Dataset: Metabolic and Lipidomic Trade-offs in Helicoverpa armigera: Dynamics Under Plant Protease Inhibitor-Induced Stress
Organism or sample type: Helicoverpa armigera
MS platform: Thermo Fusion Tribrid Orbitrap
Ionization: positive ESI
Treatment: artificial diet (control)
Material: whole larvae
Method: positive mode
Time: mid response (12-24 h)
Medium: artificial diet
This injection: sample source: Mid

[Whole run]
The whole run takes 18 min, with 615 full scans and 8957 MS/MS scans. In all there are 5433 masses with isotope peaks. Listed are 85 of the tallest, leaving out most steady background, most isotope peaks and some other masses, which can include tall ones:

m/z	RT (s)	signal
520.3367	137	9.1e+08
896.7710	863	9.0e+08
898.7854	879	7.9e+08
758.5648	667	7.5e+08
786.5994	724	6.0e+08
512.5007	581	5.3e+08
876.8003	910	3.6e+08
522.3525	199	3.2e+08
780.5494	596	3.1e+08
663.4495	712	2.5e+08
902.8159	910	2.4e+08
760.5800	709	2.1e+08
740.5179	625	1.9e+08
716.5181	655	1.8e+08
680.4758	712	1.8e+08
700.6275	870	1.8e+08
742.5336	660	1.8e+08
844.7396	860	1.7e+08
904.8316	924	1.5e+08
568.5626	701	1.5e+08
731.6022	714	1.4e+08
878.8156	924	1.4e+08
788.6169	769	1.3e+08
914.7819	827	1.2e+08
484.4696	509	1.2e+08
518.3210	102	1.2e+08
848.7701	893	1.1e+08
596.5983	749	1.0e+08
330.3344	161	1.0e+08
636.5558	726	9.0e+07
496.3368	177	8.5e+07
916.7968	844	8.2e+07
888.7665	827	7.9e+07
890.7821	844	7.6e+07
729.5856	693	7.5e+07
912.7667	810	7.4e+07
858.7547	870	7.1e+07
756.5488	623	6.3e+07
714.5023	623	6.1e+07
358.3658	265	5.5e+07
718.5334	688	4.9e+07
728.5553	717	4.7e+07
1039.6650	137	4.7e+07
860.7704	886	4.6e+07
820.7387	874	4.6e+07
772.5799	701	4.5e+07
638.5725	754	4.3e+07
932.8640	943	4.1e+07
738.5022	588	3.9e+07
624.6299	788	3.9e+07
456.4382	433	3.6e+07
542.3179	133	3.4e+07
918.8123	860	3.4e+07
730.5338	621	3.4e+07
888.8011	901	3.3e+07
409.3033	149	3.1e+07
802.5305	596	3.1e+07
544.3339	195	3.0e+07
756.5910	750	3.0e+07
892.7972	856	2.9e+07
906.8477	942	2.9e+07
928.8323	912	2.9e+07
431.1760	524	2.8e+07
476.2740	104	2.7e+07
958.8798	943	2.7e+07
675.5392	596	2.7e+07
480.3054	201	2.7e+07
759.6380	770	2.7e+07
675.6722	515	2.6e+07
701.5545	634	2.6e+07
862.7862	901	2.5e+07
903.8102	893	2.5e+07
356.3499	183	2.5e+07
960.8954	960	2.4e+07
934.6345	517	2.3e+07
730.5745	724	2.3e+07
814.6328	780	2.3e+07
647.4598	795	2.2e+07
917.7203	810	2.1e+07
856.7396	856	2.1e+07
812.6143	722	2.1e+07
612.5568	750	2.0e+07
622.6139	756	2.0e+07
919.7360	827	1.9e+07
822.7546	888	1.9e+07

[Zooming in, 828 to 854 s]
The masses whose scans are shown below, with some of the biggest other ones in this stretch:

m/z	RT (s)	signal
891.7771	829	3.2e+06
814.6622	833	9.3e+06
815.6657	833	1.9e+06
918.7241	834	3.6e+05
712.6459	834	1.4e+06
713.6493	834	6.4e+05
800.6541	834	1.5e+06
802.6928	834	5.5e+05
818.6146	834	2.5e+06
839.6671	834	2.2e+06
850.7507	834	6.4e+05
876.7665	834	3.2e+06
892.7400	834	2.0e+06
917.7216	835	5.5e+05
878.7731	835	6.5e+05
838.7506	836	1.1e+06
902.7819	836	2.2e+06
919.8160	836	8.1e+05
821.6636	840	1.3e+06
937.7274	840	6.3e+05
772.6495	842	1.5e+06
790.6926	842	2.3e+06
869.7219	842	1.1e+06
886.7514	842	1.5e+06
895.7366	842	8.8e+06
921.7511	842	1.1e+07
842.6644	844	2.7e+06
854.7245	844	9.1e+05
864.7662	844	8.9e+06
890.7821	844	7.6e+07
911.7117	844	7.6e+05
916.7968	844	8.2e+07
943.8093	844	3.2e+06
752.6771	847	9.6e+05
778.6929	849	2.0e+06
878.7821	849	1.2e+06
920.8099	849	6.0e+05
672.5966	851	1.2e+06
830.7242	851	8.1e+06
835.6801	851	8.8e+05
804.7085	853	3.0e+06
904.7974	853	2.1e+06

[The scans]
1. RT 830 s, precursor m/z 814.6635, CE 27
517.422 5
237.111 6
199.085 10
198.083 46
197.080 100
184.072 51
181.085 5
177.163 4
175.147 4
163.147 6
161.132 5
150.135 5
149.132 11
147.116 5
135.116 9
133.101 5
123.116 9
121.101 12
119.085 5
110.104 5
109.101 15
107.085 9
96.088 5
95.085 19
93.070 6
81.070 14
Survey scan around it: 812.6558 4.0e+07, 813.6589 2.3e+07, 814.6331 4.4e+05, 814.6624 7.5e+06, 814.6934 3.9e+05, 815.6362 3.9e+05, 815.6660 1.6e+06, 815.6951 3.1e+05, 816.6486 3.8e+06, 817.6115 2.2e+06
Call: The ion is best explained as C47H93NO7P+.
Fragment ions:
- 237.111 C13H17O4+
- 197.080 C10H13O4+
- 184.072 C5H15NO4P+
- 181.085 C10H13O3+
- 177.163 C13H21+
- 175.147 C13H19+
- 163.147 C12H19+
- 161.132 C12H17+
- 149.132 C11H17+
- 147.116 C11H15+
- 135.116 C10H15+
- 133.101 C10H13+
- 123.116 C9H15+
- 121.101 C9H13+
- 119.085 C9H11+
- 109.101 C8H13+
- 107.085 C8H11+
- 95.085 C7H11+
- 93.070 C7H9+
- 81.070 C6H9+

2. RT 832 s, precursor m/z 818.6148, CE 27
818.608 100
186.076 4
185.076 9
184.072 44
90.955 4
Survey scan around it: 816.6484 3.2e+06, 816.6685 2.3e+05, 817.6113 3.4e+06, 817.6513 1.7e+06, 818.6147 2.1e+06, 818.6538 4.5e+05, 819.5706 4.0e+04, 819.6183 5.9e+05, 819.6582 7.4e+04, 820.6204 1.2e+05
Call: Ion C48H85NO7P+, likely [M+H]+ of C48H84NO7P; structure open. Class: Glycerophospholipids. A better scan would help confirm this.
Fragment ions:
- 818.608 C48H85NO7P+ (precursor)
- 184.072 C5H15NO4P+

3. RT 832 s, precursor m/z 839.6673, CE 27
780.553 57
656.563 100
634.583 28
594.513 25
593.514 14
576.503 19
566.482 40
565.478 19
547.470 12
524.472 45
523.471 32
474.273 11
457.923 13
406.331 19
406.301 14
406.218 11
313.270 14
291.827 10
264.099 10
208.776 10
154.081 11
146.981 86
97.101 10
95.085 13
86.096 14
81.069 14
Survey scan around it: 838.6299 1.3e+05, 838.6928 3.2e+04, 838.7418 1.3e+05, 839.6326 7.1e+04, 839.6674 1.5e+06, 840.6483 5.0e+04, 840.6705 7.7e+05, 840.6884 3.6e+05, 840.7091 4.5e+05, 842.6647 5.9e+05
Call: By mass alone: 97.101 C7H13+, 86.096 C5H12N+.

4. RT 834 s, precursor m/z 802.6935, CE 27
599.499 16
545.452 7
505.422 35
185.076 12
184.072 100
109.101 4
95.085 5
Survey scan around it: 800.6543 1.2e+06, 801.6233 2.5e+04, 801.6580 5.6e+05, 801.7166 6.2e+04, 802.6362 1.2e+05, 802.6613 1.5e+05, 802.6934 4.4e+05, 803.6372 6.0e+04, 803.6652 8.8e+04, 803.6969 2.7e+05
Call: triacylglycerol; TG 47:4; C50H88O6; [M+NH4]+. Sum composition; the individual chains are not resolved.
Fragment ions:
- 599.499 C39H67O4+
- 545.452 C35H61O4+
- 505.422 C32H57O4+
- 109.101 C8H13+
- 95.085 C7H11+

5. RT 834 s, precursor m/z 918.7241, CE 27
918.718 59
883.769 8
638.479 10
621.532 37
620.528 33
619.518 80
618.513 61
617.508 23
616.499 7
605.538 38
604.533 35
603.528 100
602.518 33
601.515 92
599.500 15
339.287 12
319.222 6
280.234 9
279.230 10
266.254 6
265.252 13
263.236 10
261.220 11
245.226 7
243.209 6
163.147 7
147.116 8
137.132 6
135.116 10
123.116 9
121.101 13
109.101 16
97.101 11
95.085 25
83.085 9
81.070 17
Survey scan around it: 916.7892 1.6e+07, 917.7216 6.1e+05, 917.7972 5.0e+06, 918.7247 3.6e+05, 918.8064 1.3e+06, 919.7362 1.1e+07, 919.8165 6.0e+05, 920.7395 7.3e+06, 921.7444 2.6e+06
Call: By mass alone: 97.101 C7H13+, 83.085 C6H11+. The spectrum may be mixed.

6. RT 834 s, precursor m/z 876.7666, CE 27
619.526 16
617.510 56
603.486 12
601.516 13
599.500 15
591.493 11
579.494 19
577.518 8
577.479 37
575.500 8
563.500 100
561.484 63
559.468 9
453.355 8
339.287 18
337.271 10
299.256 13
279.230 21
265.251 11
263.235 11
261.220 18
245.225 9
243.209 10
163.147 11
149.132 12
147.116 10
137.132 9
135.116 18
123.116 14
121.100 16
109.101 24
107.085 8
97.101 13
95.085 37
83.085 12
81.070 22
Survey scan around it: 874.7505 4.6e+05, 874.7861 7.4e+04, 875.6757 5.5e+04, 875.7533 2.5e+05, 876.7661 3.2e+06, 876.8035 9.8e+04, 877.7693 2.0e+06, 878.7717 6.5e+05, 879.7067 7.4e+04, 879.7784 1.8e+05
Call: Tentative composition C54H102NO7+.
Fragment ions:
- 619.526 C39H71O5+
- 617.510 C39H69O5+
- 601.516 C39H69O4+
- 591.493 C37H67O5+
- 579.494 C36H67O5+
- 577.518 C37H69O4+
- 577.479 C36H65O5+
- 575.500 C37H67O4+
- 563.500 C36H67O4+
- 561.484 C36H65O4+
- 559.468 C36H63O4+
- 453.355 C27H49O5+
- 339.287 C21H39O3+
- 337.271 C21H37O3+
- 299.256 C18H35O3+
- 279.230 C18H31O2+
- 265.251 C18H33O+
- 263.235 C18H31O+
- 261.220 C18H29O+
- 245.225 C18H29+
- 243.209 C18H27+
- 163.147 C12H19+
- 149.132 C11H17+
- 147.116 C11H15+
- 137.132 C10H17+
- 135.116 C10H15+
- 123.116 C9H15+
- 121.100 C9H13+
- 109.101 C8H13+
- 107.085 C8H11+
- 97.101 C7H13+
- 95.085 C7H11+
- 83.085 C6H11+
- 81.070 C6H9+

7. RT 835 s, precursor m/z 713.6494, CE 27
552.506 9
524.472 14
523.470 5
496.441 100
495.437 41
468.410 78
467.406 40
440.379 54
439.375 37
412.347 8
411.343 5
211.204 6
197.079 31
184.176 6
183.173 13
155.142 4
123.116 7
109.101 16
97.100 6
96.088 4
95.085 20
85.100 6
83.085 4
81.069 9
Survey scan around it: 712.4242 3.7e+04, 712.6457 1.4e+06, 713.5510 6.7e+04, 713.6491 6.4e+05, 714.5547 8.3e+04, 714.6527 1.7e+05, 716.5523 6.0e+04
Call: Tentative composition C43H86NO6+.

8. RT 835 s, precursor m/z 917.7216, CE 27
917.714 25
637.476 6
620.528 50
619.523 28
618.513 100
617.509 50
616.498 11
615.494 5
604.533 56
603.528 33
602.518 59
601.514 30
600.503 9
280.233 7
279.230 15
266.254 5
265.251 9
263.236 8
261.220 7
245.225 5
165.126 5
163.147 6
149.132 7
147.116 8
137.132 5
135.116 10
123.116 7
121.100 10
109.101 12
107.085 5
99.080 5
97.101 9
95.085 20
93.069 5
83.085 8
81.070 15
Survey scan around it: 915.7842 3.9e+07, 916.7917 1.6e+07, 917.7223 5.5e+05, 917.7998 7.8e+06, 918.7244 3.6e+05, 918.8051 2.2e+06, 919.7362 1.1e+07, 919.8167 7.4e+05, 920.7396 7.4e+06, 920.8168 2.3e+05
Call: Tentative composition C57H98NaO7+. The spectrum may be mixed.
Fragment ions:
- 917.714 C57H98NaO7+ (precursor)
- 165.126 C11H17O+
- 163.147 C12H19+
- 149.132 C11H17+
- 147.116 C11H15+
- 137.132 C10H17+
- 135.116 C10H15+
- 123.116 C9H15+
- 121.100 C9H13+
- 109.101 C8H13+
- 107.085 C8H11+
- 99.080 C6H11O+
- 97.101 C7H13+
- 95.085 C7H11+
- 93.069 C7H9+
- 83.085 C6H11+
- 81.070 C6H9+

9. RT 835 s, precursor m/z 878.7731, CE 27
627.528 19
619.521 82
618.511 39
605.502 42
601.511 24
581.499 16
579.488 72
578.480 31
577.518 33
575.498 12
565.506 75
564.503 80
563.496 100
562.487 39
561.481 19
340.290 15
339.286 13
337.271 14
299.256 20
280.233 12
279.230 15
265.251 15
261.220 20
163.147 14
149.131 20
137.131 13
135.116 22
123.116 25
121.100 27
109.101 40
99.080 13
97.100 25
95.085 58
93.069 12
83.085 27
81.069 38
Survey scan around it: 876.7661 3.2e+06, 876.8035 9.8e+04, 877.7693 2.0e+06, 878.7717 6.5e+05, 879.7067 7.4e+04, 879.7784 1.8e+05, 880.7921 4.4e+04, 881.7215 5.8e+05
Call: Tentative composition C54H104NO7+. Class: Glycerolipids. A better scan would help confirm this.
Fragment ions:
- 619.521 C39H71O5+
- 578.480 C35H64NO5+
- 577.518 C37H69O4+
- 575.498 C37H67O4+
- 563.496 C36H67O4+
- 561.481 C36H65O4+
- 339.286 C21H39O3+
- 337.271 C21H37O3+
- 299.256 C18H35O3+
- 279.230 C18H31O2+
- 265.251 C18H33O+
- 261.220 C18H29O+
- 163.147 C12H19+
- 149.131 C11H17+
- 137.131 C10H17+
- 135.116 C10H15+
- 123.116 C9H15+
- 121.100 C9H13+
- 109.101 C8H13+
- 99.080 C6H11O+
- 97.100 C7H13+
- 95.085 C7H11+
- 93.069 C7H9+
- 83.085 C6H11+
- 81.069 C6H9+

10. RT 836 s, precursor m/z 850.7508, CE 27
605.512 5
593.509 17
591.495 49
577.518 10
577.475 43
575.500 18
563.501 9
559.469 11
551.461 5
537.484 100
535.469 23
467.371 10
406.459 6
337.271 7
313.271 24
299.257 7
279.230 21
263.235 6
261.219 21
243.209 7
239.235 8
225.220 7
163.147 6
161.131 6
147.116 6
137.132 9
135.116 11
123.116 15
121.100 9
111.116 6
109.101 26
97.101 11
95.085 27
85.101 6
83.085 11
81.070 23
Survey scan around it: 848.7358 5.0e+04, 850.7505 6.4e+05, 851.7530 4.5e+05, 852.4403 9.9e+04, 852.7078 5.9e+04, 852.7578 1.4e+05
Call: Tentative composition C52H100NO7+.
Fragment ions:
- 605.512 C38H69O5+
- 593.509 C37H69O5+
- 591.495 C37H67O5+
- 577.518 C37H69O4+
- 577.475 C36H65O5+
- 575.500 C37H67O4+
- 563.501 C36H67O4+
- 551.461 C34H63O5+
- 537.484 C34H65O4+
- 535.469 C34H63O4+
- 467.371 C28H51O5+
- 337.271 C21H37O3+
- 313.271 C19H37O3+
- 299.257 C18H35O3+
- 279.230 C18H31O2+
- 263.235 C18H31O+
- 261.219 C18H29O+
- 243.209 C18H27+
- 239.235 C16H31O+
- 225.220 C15H29O+
- 163.147 C12H19+
- 161.131 C12H17+
- 147.116 C11H15+
- 137.132 C10H17+
- 135.116 C10H15+
- 123.116 C9H15+
- 121.100 C9H13+
- 111.116 C8H15+
- 109.101 C8H13+
- 97.101 C7H13+
- 95.085 C7H11+
- 85.101 C6H13+
- 83.085 C6H11+
- 81.070 C6H9+

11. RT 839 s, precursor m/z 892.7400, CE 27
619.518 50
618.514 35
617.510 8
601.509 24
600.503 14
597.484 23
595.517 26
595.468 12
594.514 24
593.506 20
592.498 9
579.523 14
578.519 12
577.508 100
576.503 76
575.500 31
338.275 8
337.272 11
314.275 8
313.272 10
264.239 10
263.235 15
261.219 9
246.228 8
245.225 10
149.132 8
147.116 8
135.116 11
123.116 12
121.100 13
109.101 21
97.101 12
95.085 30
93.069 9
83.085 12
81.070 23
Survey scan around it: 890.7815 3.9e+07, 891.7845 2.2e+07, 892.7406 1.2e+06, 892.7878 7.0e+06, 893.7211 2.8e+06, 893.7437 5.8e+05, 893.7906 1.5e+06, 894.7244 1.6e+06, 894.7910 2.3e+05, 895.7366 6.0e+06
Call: Tentative composition C57H98NO6+. The spectrum may be mixed.
Fragment ions:
- 618.514 C42H68NO2+
- 617.510 C39H69O5+
- 601.509 C39H69O4+
- 597.484 C39H65O4+
- 595.468 C39H63O4+
- 593.506 C37H69O5+
- 575.500 C37H67O4+
- 337.272 C21H37O3+
- 313.272 C19H37O3+
- 263.235 C18H31O+
- 261.219 C18H29O+
- 245.225 C18H29+
- 149.132 C11H17+
- 147.116 C11H15+
- 135.116 C10H15+
- 123.116 C9H15+
- 121.100 C9H13+
- 109.101 C8H13+
- 97.101 C7H13+
- 95.085 C7H11+
- 93.069 C7H9+
- 83.085 C6H11+
- 81.070 C6H9+

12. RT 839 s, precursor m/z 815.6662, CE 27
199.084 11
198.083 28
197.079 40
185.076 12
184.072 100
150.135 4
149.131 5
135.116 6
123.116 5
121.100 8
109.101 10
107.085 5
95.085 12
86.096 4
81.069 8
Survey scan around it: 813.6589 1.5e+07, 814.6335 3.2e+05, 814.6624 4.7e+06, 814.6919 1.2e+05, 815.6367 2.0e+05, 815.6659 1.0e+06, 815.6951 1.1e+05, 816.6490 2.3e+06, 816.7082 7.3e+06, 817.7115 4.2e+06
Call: Tentatively the lipid PC O-38:3 (C46H88NO7P, [M+NH4]+). This ion alone may not settle the call.
Fragment ions:
- 197.079 C10H13O4+
- 184.072 C5H15NO4P+
- 149.131 C11H17+
- 135.116 C10H15+
- 123.116 C9H15+
- 121.100 C9H13+
- 109.101 C8H13+
- 107.085 C8H11+
- 95.085 C7H11+
- 86.096 C5H12N+
- 81.069 C6H9+

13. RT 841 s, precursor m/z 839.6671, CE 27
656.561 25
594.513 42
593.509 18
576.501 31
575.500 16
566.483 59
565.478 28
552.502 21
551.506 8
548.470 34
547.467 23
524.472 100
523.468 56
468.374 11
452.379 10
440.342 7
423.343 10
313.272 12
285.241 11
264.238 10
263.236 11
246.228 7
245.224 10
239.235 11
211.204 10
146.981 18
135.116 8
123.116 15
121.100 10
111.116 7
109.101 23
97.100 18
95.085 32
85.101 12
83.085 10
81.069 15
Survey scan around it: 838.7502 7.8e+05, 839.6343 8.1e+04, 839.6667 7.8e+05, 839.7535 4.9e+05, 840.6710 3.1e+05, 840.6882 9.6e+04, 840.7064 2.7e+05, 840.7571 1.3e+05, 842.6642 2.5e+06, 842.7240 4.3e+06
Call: By mass alone: 111.116 C8H15+, 97.100 C7H13+, 85.101 C6H13+, 83.085 C6H11+.

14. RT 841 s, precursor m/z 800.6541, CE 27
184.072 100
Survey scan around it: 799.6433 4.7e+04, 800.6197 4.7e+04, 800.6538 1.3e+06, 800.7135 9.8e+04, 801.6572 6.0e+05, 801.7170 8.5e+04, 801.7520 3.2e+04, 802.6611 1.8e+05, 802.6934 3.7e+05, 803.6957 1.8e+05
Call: ether phosphatidylcholine; PC O-38:2; C46H90NO7P; [M+H]+. Only the total of carbons and double bonds is known.
Fragment ions:
- 184.072 C5H15NO4P+

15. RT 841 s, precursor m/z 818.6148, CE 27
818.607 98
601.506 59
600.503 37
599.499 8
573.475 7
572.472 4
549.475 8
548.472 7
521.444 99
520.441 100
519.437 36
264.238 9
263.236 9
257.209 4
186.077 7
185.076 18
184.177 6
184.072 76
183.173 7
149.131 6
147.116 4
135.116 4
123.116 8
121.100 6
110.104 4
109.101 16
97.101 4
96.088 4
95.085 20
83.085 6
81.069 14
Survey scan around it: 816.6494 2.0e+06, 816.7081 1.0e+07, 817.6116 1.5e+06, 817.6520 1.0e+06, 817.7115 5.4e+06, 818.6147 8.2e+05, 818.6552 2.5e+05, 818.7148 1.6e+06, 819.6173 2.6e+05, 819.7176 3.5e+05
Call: Tentative composition C48H85NO7P+. A better scan would help confirm this. The spectrum may be mixed.
Fragment ions:
- 818.607 C48H85NO7P+ (precursor)
- 600.503 C35H71NO4P+
- 572.472 C33H67NO4P+
- 548.472 C31H67NO4P+
- 520.441 C29H63NO4P+
- 519.437 C33H59O4+
- 263.236 C18H31O+
- 257.209 C15H29O3+
- 184.072 C5H15NO4P+
- 183.173 C12H23O+
- 149.131 C11H17+
- 147.116 C11H15+
- 135.116 C10H15+
- 123.116 C9H15+
- 121.100 C9H13+
- 109.101 C8H13+
- 97.101 C7H13+
- 95.085 C7H11+
- 83.085 C6H11+
- 81.069 C6H9+

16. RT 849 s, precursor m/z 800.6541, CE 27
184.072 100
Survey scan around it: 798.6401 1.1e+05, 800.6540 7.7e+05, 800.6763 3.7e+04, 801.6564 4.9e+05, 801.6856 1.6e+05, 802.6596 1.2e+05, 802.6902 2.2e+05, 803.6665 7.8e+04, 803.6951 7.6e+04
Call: Likely the lipid PC O-38:2 (C46H90NO7P, [M+H]+).
Fragment ions:
- 184.072 C5H15NO4P+

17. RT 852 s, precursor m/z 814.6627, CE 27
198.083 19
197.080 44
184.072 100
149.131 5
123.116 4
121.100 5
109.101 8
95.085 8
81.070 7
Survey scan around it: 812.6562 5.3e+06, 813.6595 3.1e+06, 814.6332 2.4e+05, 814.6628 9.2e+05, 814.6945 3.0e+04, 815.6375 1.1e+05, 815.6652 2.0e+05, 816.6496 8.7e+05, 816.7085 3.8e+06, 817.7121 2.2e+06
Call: The ion is best explained as C47H93NO7P+.
Fragment ions:
- 197.080 C10H13O4+
- 184.072 C5H15NO4P+
- 149.131 C11H17+
- 123.116 C9H15+
- 121.100 C9H13+
- 109.101 C8H13+
- 95.085 C7H11+
- 81.070 C6H9+

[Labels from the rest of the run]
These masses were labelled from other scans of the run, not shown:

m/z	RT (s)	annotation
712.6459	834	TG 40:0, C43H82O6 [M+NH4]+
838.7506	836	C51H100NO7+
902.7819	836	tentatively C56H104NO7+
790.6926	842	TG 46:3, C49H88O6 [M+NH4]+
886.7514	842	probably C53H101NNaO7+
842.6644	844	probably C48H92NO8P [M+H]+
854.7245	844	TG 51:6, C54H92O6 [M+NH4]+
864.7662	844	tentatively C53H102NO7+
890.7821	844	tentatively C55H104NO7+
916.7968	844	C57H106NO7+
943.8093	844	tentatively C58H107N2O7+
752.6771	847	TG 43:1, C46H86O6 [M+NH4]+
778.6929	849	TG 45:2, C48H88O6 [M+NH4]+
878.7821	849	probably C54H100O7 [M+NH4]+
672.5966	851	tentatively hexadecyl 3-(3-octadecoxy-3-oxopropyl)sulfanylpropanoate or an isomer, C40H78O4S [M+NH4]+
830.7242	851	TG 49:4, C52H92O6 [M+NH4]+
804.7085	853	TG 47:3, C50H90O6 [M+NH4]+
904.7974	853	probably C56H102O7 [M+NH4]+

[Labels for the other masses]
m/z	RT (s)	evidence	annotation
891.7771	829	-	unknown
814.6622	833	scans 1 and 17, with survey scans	probably an isotope peak of 812.6560, and not the ion that its scan alone suggests
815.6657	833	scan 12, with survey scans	probably an isotope peak of 812.6560, and not the ion that its scan alone suggests
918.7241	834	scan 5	unknown
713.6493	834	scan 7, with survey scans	probably an isotope peak of 712.6459
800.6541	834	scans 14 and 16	PC O-38:2, C46H90NO7P [M+H]+
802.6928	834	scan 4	TG 47:4, C50H88O6 [M+NH4]+
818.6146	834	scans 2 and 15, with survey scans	probably an isotope peak of 817.6112, and not the ion that its scan alone suggests
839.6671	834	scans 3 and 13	unknown
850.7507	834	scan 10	tentatively C52H100NO7+
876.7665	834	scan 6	tentatively C54H102NO7+
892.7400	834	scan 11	tentatively C57H98NO6+ (the spectrum may be mixed)
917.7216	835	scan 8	tentatively C57H98NaO7+ (the spectrum may be mixed)
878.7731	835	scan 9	tentatively C54H104NO7+
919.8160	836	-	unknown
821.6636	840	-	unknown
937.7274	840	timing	probably [M+K]+ of the molecule that gives 916.7968 (C57H102O7)
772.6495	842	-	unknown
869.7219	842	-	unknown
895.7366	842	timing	probably [M+Na]+ of the molecule that gives 890.7821 (tentatively C55H100O7)
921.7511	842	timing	probably [M+Na]+ of the molecule that gives 916.7968 (C57H102O7)
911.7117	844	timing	probably [M+K]+ of the molecule that gives 890.7821 (tentatively C55H100O7)
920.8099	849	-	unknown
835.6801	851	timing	probably [M+Na]+ of the molecule that gives 830.7242 (TG 49:4)

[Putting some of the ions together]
- At 844 s, 3 masses probably come from one molecule, C57H102O7: 916.7968 [M+NH4]+, 921.7511 [M+Na]+ and 937.7274 [M+K]+.
- At 844 s, 3 masses probably come from one molecule, C55H100O7: 890.7821 [M+NH4]+, 895.7366 [M+Na]+ and 911.7117 [M+K]+.
- At 851 s, 2 masses probably come from one molecule, TG 49:4 (C52H92O6): 830.7242 [M+NH4]+ and 835.6801 [M+Na]+.